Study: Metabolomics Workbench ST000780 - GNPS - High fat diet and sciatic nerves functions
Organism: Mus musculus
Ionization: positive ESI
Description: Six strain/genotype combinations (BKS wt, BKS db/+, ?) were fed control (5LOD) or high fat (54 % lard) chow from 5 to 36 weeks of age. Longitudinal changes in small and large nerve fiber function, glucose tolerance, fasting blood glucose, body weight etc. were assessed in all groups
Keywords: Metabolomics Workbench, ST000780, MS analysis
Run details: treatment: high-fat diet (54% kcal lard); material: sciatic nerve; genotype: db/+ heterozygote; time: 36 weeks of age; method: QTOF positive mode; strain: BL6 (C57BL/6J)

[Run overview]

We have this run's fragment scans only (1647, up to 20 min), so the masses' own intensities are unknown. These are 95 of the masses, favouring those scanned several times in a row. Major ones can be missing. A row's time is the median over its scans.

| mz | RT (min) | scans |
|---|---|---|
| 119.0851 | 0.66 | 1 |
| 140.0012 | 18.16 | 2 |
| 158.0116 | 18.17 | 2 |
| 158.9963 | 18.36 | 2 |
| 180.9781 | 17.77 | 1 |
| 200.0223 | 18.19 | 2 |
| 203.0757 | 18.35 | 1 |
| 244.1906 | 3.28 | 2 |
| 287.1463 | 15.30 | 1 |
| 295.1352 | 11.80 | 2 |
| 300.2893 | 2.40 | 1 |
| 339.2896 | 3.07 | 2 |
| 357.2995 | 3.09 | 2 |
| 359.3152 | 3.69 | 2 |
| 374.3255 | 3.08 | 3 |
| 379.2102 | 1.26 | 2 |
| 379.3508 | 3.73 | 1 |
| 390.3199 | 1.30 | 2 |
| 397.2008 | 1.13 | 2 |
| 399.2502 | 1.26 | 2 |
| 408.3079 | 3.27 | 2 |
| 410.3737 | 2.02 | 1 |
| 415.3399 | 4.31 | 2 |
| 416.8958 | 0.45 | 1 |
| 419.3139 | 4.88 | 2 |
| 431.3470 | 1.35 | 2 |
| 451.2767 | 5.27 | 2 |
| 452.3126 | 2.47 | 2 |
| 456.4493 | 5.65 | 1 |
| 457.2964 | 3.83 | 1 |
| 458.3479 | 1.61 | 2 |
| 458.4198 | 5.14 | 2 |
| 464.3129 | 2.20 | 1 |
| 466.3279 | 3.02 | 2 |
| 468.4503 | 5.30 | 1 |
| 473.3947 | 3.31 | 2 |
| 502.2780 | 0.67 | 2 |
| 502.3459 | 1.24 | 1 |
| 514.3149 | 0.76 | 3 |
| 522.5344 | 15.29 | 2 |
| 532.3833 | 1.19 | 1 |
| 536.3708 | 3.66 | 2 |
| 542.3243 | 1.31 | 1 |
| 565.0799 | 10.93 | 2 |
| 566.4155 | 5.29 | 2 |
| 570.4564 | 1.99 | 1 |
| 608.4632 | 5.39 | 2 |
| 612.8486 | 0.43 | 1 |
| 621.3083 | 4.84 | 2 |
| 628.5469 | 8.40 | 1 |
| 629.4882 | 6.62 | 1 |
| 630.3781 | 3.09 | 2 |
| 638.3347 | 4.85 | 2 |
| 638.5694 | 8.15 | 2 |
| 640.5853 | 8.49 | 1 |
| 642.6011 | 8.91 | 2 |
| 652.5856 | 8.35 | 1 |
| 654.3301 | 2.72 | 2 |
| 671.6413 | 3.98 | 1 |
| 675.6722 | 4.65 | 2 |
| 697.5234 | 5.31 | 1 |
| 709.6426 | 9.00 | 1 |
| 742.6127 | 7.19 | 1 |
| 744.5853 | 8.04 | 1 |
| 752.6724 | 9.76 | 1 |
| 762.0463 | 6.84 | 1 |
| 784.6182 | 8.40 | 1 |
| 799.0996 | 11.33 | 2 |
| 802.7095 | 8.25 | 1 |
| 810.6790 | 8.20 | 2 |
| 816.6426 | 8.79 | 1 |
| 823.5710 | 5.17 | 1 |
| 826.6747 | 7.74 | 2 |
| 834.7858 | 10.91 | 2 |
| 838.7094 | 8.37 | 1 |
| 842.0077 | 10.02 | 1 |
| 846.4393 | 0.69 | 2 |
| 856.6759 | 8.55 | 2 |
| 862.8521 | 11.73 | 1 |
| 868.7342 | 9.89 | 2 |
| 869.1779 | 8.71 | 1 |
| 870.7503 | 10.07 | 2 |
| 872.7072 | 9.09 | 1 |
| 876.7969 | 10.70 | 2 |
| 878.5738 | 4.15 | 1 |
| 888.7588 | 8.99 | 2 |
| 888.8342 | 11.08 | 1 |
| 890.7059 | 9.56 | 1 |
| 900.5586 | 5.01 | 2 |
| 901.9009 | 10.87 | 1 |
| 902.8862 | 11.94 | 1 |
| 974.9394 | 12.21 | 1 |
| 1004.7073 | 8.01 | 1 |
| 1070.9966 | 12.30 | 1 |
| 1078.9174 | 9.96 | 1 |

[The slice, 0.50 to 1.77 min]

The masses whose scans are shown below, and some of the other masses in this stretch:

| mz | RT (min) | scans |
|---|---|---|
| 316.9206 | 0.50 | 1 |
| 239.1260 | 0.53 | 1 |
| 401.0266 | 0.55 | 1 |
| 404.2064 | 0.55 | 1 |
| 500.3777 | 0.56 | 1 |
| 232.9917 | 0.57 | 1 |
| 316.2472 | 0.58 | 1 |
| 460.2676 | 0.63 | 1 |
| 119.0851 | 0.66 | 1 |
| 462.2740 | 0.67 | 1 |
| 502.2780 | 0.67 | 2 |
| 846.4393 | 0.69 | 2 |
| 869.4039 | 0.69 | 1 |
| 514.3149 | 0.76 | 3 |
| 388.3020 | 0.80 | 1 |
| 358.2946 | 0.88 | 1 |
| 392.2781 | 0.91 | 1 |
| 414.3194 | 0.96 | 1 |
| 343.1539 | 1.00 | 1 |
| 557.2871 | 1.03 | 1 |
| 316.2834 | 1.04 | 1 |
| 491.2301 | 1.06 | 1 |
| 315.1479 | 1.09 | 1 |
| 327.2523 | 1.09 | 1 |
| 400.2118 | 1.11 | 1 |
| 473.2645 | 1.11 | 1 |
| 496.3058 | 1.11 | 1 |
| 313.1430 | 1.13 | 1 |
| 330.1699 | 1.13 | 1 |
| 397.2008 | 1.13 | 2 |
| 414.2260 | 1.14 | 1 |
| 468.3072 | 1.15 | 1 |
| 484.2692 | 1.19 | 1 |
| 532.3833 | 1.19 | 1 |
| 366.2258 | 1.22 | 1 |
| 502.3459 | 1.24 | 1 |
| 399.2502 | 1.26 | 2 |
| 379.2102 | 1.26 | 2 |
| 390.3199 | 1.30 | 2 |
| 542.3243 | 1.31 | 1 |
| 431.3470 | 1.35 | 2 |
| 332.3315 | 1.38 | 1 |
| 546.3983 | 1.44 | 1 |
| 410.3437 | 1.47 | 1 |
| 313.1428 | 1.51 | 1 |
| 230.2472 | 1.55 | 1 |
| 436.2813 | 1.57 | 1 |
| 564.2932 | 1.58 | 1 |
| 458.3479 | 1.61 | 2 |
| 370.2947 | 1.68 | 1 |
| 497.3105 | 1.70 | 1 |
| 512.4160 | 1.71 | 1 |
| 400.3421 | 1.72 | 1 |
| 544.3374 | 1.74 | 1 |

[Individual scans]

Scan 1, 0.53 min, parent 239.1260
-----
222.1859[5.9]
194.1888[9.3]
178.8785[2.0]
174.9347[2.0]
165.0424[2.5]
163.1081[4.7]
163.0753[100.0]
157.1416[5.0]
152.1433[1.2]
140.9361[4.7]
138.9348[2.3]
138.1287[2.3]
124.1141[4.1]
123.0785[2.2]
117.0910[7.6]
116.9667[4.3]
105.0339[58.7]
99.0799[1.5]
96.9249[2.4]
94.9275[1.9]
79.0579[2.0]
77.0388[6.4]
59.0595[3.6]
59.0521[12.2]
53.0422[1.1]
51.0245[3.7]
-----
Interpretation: Likely formula C13H18O4 ([M+H]+, ion C13H19O4+). Confidence 0.95. Class: Benzene and substituted derivatives.
Chance of each structure for C13H18O4 [M+H]+:
- 1-(2-hydroxypropoxy)propan-2-yl benzoate, CC(O)COCC(C)OC(=O)c1ccccc1 (0.17)
- 1-(1-hydroxypropan-2-yloxy)propan-2-yl benzoate, CC(CO)OCC(C)OC(=O)c1ccccc1 (0.05)
- 2-(2-hydroxypropoxy)propyl benzoate, CC(O)COC(C)COC(=O)c1ccccc1 (0.03)
- 3-(3-hydroxypropoxy)propyl benzoate, O=C(OCCCOCCCO)c1ccccc1 (0.03)
- other (0.72)
Peak formulas, by exact mass:
- 77.0388: C6H5+
- 105.0339: C7H5O+
- 117.0910: C6H13O2+
- 163.0753: C10H11O2+

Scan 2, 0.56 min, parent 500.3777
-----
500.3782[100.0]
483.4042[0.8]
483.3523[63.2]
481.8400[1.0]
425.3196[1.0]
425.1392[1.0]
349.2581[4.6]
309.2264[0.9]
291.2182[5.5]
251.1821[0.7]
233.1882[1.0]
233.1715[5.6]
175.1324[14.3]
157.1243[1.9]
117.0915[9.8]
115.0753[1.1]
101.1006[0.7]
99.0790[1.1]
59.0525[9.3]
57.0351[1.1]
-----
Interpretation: Ion formula probably C24H54NO9+. The call may need more than this one scan. Confidence 0.63.
Chance of each structure for C24H50O9 [M+NH4]+:
- PPG (8), CC(O)COC(C)COC(C)COC(C)COC(C)COC(C)COC(C)COC(C)CO (0.11)
- other (0.89)
Peak formulas, by exact mass:
- 117.0915: C6H13O2+
- 175.1324: C9H19O3+
- 483.3523: C24H51O9+
- 500.3782: C24H54NO9+ precursor

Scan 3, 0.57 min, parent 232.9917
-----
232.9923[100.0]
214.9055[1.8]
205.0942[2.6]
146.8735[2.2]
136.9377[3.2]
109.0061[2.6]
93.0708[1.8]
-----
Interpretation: Ion formula probably C7H6N4NaS2+.

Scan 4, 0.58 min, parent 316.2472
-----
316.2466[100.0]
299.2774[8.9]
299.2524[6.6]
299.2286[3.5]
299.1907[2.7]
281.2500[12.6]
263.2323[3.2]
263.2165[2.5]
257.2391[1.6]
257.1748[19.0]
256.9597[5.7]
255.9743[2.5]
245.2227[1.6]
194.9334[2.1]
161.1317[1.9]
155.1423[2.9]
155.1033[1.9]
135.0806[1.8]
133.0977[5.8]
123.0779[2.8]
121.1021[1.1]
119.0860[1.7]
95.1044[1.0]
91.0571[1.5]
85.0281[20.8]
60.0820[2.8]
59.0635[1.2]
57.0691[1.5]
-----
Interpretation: Fragments are those of a acylcarnitine. Mass fits CAR 10:0, C17H33NO4, as [M+H]+. The spectrum gives chain length, not branching or attachment site.
Peak formulas, by exact mass:
- 57.0691: C4H9+
- 60.0820: C3H10N+
- 85.0281: C4H5O2+
- 119.0860: C9H11+
- 121.1021: C9H13+
- 135.0806: C9H11O+
- 155.1423: C10H19O+
- 161.1317: C12H17+
- 257.1748: C14H25O4+
- 316.2466: C17H34NO4+ precursor

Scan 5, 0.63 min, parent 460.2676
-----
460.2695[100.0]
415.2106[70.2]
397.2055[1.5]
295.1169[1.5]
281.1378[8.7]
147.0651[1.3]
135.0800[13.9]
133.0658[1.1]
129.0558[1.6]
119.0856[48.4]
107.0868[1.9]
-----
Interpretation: Ion formula probably C26H38NO6+. Confidence 0.59.
Peak formulas, by exact mass:
- 119.0856: C9H11+
- 135.0800: C9H11O+
- 281.1378: C15H21O5+
- 415.2106: C24H31O6+
- 460.2695: C26H38NO6+ precursor

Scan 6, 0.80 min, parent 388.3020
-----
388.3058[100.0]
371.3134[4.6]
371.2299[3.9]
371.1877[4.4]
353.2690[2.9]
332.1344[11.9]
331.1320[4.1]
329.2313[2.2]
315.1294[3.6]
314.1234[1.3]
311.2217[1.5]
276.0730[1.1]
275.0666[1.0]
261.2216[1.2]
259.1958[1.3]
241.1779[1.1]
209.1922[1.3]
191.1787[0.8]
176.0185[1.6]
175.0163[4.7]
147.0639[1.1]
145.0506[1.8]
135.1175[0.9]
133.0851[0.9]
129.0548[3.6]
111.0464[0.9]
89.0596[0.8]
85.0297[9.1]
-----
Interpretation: Lipid: CAR 14:0;O (C21H41NO5, [M+H]+).
Peak formulas, by exact mass:
- 129.0548: C6H9O3+
- 135.1175: C10H15+
- 145.0506: C6H9O4+
- 191.1787: C14H23+
- 261.2216: C18H29O+
- 311.2217: C18H31O4+
- 329.2313: C18H33O5+
- 353.2690: C21H37O4+
- 388.3058: C21H42NO5+ precursor

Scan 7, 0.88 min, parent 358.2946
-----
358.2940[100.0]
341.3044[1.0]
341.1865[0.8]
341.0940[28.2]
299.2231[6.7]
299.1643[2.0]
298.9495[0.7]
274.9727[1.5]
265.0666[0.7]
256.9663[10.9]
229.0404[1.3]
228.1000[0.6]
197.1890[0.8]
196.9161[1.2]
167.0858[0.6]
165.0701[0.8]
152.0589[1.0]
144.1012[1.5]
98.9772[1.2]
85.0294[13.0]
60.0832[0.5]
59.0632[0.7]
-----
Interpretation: Lipid: CAR 13:0 (C20H39NO4, [M+H]+).
Peak formulas, by exact mass:
- 85.0294: C4H5O2+
- 144.1012: C7H14NO2+
- 299.2231: C17H31O4+
- 358.2940: C20H40NO4+ precursor

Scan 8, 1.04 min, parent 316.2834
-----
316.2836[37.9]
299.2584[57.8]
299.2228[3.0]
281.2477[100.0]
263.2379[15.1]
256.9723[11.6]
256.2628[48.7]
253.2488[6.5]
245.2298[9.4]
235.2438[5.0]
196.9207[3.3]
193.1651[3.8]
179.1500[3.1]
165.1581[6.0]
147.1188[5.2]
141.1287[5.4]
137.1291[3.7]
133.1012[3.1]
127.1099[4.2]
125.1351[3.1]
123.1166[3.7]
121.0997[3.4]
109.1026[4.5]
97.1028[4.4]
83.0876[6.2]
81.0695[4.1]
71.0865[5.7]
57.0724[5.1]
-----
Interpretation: The ion is C18H38NO3+. Confidence 1.00. Class: Fatty Acyls.
Peak formulas, by exact mass:
- 71.0865: C5H11+
- 81.0695: C6H9+
- 141.1287: C9H17O+
- 235.2438: C17H31+
- 256.2628: C16H34NO+
- 263.2379: C18H31O+
- 281.2477: C18H33O2+
- 299.2584: C18H35O3+
- 316.2836: C18H38NO3+ precursor

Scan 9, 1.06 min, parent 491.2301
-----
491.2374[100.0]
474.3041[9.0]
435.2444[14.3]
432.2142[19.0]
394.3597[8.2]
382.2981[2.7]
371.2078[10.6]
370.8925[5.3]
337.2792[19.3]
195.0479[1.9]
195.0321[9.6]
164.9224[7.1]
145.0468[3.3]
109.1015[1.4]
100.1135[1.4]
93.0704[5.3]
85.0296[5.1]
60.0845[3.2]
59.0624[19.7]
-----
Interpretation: Low-mass fragments fit 109.1015 C8H13+, 93.0704 C7H9+, 85.0296 C4H5O2+.

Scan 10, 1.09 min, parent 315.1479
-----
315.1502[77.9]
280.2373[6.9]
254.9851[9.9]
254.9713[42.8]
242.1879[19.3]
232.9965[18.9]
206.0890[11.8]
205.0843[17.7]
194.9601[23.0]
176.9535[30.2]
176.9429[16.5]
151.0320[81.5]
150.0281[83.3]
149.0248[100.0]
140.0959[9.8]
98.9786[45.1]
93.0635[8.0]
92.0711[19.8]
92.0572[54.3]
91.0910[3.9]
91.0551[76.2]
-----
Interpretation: Low-mass fragments fit 92.0711 C3H10NO2+, 91.0551 C7H7+. Often a marker: 91.0551 (benzyl or tropylium); isomers are possible.

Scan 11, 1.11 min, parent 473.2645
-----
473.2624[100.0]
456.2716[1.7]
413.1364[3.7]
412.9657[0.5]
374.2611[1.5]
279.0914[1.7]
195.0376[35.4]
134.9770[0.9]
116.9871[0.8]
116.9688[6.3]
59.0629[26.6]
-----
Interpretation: Ion formula probably C22H43NaO7P+. This ion alone may not settle the call.

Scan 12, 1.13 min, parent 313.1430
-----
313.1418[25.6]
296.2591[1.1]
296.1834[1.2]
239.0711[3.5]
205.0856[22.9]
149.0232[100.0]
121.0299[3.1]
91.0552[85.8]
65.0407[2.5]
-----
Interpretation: [M+H]+ of C19H20O4; probably Benzyl butyl phthalate, CCCCOC(=O)c1ccccc1C(=O)OCc1ccccc1 or a near isomer. Confidence 0.81. Class: Benzene and substituted derivatives.
Chance of each structure for C19H20O4 [M+H]+:
- Benzyl butyl phthalate, CCCCOC(=O)c1ccccc1C(=O)OCc1ccccc1 (0.45)
- other (0.55)
Peak formulas, by exact mass:
- 91.0552: C7H7+
- 149.0232: C8H5O3+
- 205.0856: C12H13O3+
- 313.1418: C19H21O4+ precursor

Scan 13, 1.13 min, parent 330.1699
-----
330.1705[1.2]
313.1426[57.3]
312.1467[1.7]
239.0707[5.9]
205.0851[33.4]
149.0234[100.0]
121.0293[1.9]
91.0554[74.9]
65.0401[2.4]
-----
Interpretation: Appears at about the same time as scan 12, and together they fit one molecule, C19H20O4, as [M+H]+ there and [M+NH4]+ here. Benzyl butyl phthalate, CCCCOC(=O)c1ccccc1C(=O)OCc1ccccc1 or a close isomer (C19H20O4, [M+NH4]+). Confidence 0.99. Class: Benzene and substituted derivatives.
Peak formulas, by exact mass:
- 91.0554: C7H7+
- 149.0234: C8H5O3+
- 205.0851: C12H13O3+
- 313.1426: C19H21O4+
- 330.1705: C19H24NO4+ precursor

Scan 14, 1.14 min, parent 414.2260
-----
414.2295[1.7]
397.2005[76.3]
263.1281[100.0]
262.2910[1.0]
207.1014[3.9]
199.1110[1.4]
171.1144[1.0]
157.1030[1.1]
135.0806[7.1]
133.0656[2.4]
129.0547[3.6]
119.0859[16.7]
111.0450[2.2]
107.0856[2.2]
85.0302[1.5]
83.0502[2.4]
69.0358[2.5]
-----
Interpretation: Likely formula C24H28O5 ([M+NH4]+, ion C24H32NO5+). Confidence 0.85.
Peak formulas, by exact mass:
- 119.0859: C9H11+
- 135.0806: C9H11O+
- 263.1281: C15H19O4+
- 397.2005: C24H29O5+
- 414.2295: C24H32NO5+ precursor

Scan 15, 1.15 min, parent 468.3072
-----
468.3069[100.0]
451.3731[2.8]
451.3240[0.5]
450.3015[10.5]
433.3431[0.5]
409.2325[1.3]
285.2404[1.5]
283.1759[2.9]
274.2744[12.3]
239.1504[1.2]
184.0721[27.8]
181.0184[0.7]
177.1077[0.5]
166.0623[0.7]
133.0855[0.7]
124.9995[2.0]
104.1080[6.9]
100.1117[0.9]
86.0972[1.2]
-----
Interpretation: C22H46NO7P, [M+H]+: LPC 14:0 or an isomer (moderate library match). The spectrum gives chain length, not branching or attachment site. (lysophosphatidylcholine).
Peak formulas, by exact mass:
- 86.0972: C5H12N+
- 104.1080: C5H14NO+
- 124.9995: C2H6O4P+
- 450.3015: C22H45NO6P+
- 468.3069: C22H47NO7P+ precursor

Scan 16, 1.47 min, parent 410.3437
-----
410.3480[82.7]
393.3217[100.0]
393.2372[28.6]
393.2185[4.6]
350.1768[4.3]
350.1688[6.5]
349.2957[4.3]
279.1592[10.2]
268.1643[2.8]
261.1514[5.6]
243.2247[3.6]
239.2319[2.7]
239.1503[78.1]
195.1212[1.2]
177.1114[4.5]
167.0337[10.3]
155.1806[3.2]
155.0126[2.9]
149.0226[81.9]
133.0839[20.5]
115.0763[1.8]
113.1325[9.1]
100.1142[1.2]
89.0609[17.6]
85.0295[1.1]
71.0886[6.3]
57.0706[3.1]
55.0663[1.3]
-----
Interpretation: Likely formula C21H44O6 ([M+NH4]+, ion C21H48NO6+). Confidence 0.98. Class: Organooxygen compounds.
Chance of each structure for C21H44O6 [M+NH4]+:
- 2-[2-[2-[2-(2-undecoxyethoxy)ethoxy]ethoxy]ethoxy]ethanol, CCCCCCCCCCCOCCOCCOCCOCCOCCO (0.38)
- CCCCCCC(C)CCCOCCOCCOCCOCCOCCO (0.10)
- CCCCCCCC(C)CCOCCOCCOCCOCCOCCO (0.10)
- CC(C)CCCCCCCCOCCOCCOCCOCCOCCO (0.04)
- CCCCC(CC)CCCCOCCOCCOCCOCCOCCO (0.03)
- other (0.35)
Peak formulas, by exact mass:
- 113.1325: C8H17+
- 239.1503: C10H23O6+
- 349.2957: C19H41O5+
- 393.3217: C21H45O6+
- 410.3480: C21H48NO6+ precursor

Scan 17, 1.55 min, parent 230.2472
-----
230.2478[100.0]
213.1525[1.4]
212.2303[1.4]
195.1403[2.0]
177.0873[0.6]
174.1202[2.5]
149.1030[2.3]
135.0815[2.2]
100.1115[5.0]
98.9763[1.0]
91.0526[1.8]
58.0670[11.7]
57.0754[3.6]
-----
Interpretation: Likely formula C14H31NO ([M+H]+, ion C14H32NO+).

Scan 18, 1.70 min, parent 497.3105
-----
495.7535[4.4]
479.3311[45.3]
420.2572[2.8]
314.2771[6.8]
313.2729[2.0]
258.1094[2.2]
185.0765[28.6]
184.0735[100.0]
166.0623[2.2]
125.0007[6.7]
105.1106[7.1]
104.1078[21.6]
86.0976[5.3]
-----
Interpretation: Low-mass fragments fit 104.1078 C5H14NO+, 86.0976 C5H12N+. Often a marker: 104.1078 (choline); isomers are possible.

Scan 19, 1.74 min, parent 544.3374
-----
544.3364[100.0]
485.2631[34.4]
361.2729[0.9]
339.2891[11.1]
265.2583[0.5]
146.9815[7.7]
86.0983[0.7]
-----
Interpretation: Likely formula C26H52NO7P ([M+Na]+, ion C26H52NNaO7P+). Confidence 0.98. Class: Glycerophospholipids.
Peak formulas, by exact mass:
- 146.9815: C2H5NaO4P+
- 485.2631: C23H43NaO7P+
- 544.3364: C26H52NNaO7P+ precursor

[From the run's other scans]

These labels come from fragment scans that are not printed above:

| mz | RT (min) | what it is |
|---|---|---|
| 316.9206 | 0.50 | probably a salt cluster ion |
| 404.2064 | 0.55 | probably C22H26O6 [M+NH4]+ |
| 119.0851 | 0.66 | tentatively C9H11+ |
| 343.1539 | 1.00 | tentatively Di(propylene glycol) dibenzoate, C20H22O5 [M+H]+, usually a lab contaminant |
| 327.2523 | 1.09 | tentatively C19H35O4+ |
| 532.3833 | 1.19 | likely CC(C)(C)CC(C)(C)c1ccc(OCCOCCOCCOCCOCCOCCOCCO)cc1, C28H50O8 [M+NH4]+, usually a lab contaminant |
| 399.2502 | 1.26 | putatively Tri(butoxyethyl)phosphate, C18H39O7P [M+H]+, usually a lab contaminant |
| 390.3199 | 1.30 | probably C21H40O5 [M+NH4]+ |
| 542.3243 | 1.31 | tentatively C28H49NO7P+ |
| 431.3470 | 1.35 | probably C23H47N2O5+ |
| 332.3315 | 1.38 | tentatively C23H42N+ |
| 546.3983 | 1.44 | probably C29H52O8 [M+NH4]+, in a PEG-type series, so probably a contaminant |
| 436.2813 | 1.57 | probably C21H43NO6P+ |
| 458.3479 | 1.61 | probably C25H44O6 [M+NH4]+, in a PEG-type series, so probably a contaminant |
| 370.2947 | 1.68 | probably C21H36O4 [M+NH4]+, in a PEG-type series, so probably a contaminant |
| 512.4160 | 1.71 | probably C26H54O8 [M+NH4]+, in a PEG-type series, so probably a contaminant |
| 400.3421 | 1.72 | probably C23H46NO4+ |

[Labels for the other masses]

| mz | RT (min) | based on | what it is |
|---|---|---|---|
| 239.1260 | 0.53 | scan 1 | probably C13H18O4 [M+H]+ |
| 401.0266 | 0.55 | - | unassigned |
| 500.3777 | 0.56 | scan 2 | tentatively C24H54NO9+ |
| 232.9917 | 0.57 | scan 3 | tentatively C7H6N4NaS2+ |
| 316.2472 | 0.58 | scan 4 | CAR 10:0, C17H33NO4 [M+H]+ |
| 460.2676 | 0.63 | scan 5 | tentatively C26H38NO6+ |
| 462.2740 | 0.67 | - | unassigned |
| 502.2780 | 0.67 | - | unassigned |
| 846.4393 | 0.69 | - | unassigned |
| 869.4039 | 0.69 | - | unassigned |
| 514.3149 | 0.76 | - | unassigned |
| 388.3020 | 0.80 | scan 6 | CAR 14:0;O, C21H41NO5 [M+H]+ |
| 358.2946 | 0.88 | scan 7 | CAR 13:0, C20H39NO4 [M+H]+ |
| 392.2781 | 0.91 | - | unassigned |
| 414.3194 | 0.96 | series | likely an ethoxylated polymer, in a series 44.026 Da apart in neutral mass |
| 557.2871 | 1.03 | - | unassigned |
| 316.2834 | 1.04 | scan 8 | C18H38NO3+ |
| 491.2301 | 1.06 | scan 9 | unassigned |
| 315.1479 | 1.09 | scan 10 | unassigned |
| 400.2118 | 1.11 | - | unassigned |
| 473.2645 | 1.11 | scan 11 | tentatively C22H43NaO7P+ |
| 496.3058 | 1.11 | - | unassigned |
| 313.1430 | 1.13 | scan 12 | likely Benzyl butyl phthalate or an isomer, C19H20O4 [M+H]+, usually a lab contaminant |
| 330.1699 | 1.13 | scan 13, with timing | probably [M+NH4]+ of the molecule that gives 313.1430 (likely Benzyl butyl phthalate or an isomer), usually a lab contaminant |
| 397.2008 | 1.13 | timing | probably [M+H]+ of the molecule that gives 414.2260 (C24H28O5) |
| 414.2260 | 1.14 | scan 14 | probably C24H28O5 [M+NH4]+ |
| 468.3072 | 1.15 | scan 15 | tentatively LPC 14:0 or an isomer, C22H46NO7P [M+H]+ |
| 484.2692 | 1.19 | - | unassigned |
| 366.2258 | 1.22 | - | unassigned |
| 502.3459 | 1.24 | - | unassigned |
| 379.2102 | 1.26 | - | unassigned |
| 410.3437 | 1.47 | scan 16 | probably C21H44O6 [M+NH4]+ |
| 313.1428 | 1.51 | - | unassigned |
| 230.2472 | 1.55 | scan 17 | probably C14H31NO [M+H]+ |
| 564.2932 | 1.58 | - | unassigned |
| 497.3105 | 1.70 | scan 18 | unassigned |
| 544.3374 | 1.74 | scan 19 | probably C26H52NO7P [M+Na]+ |

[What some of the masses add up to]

- At 1.13 min, 2 masses probably come from one molecule, likely Benzyl butyl phthalate or an isomer (C19H20O4), usually a lab contaminant: 313.1430 [M+H]+ and 330.1699 [M+NH4]+.
- At 1.14 min, 2 masses probably come from one molecule, C24H28O5: 414.2260 [M+NH4]+ and 397.2008 [M+H]+.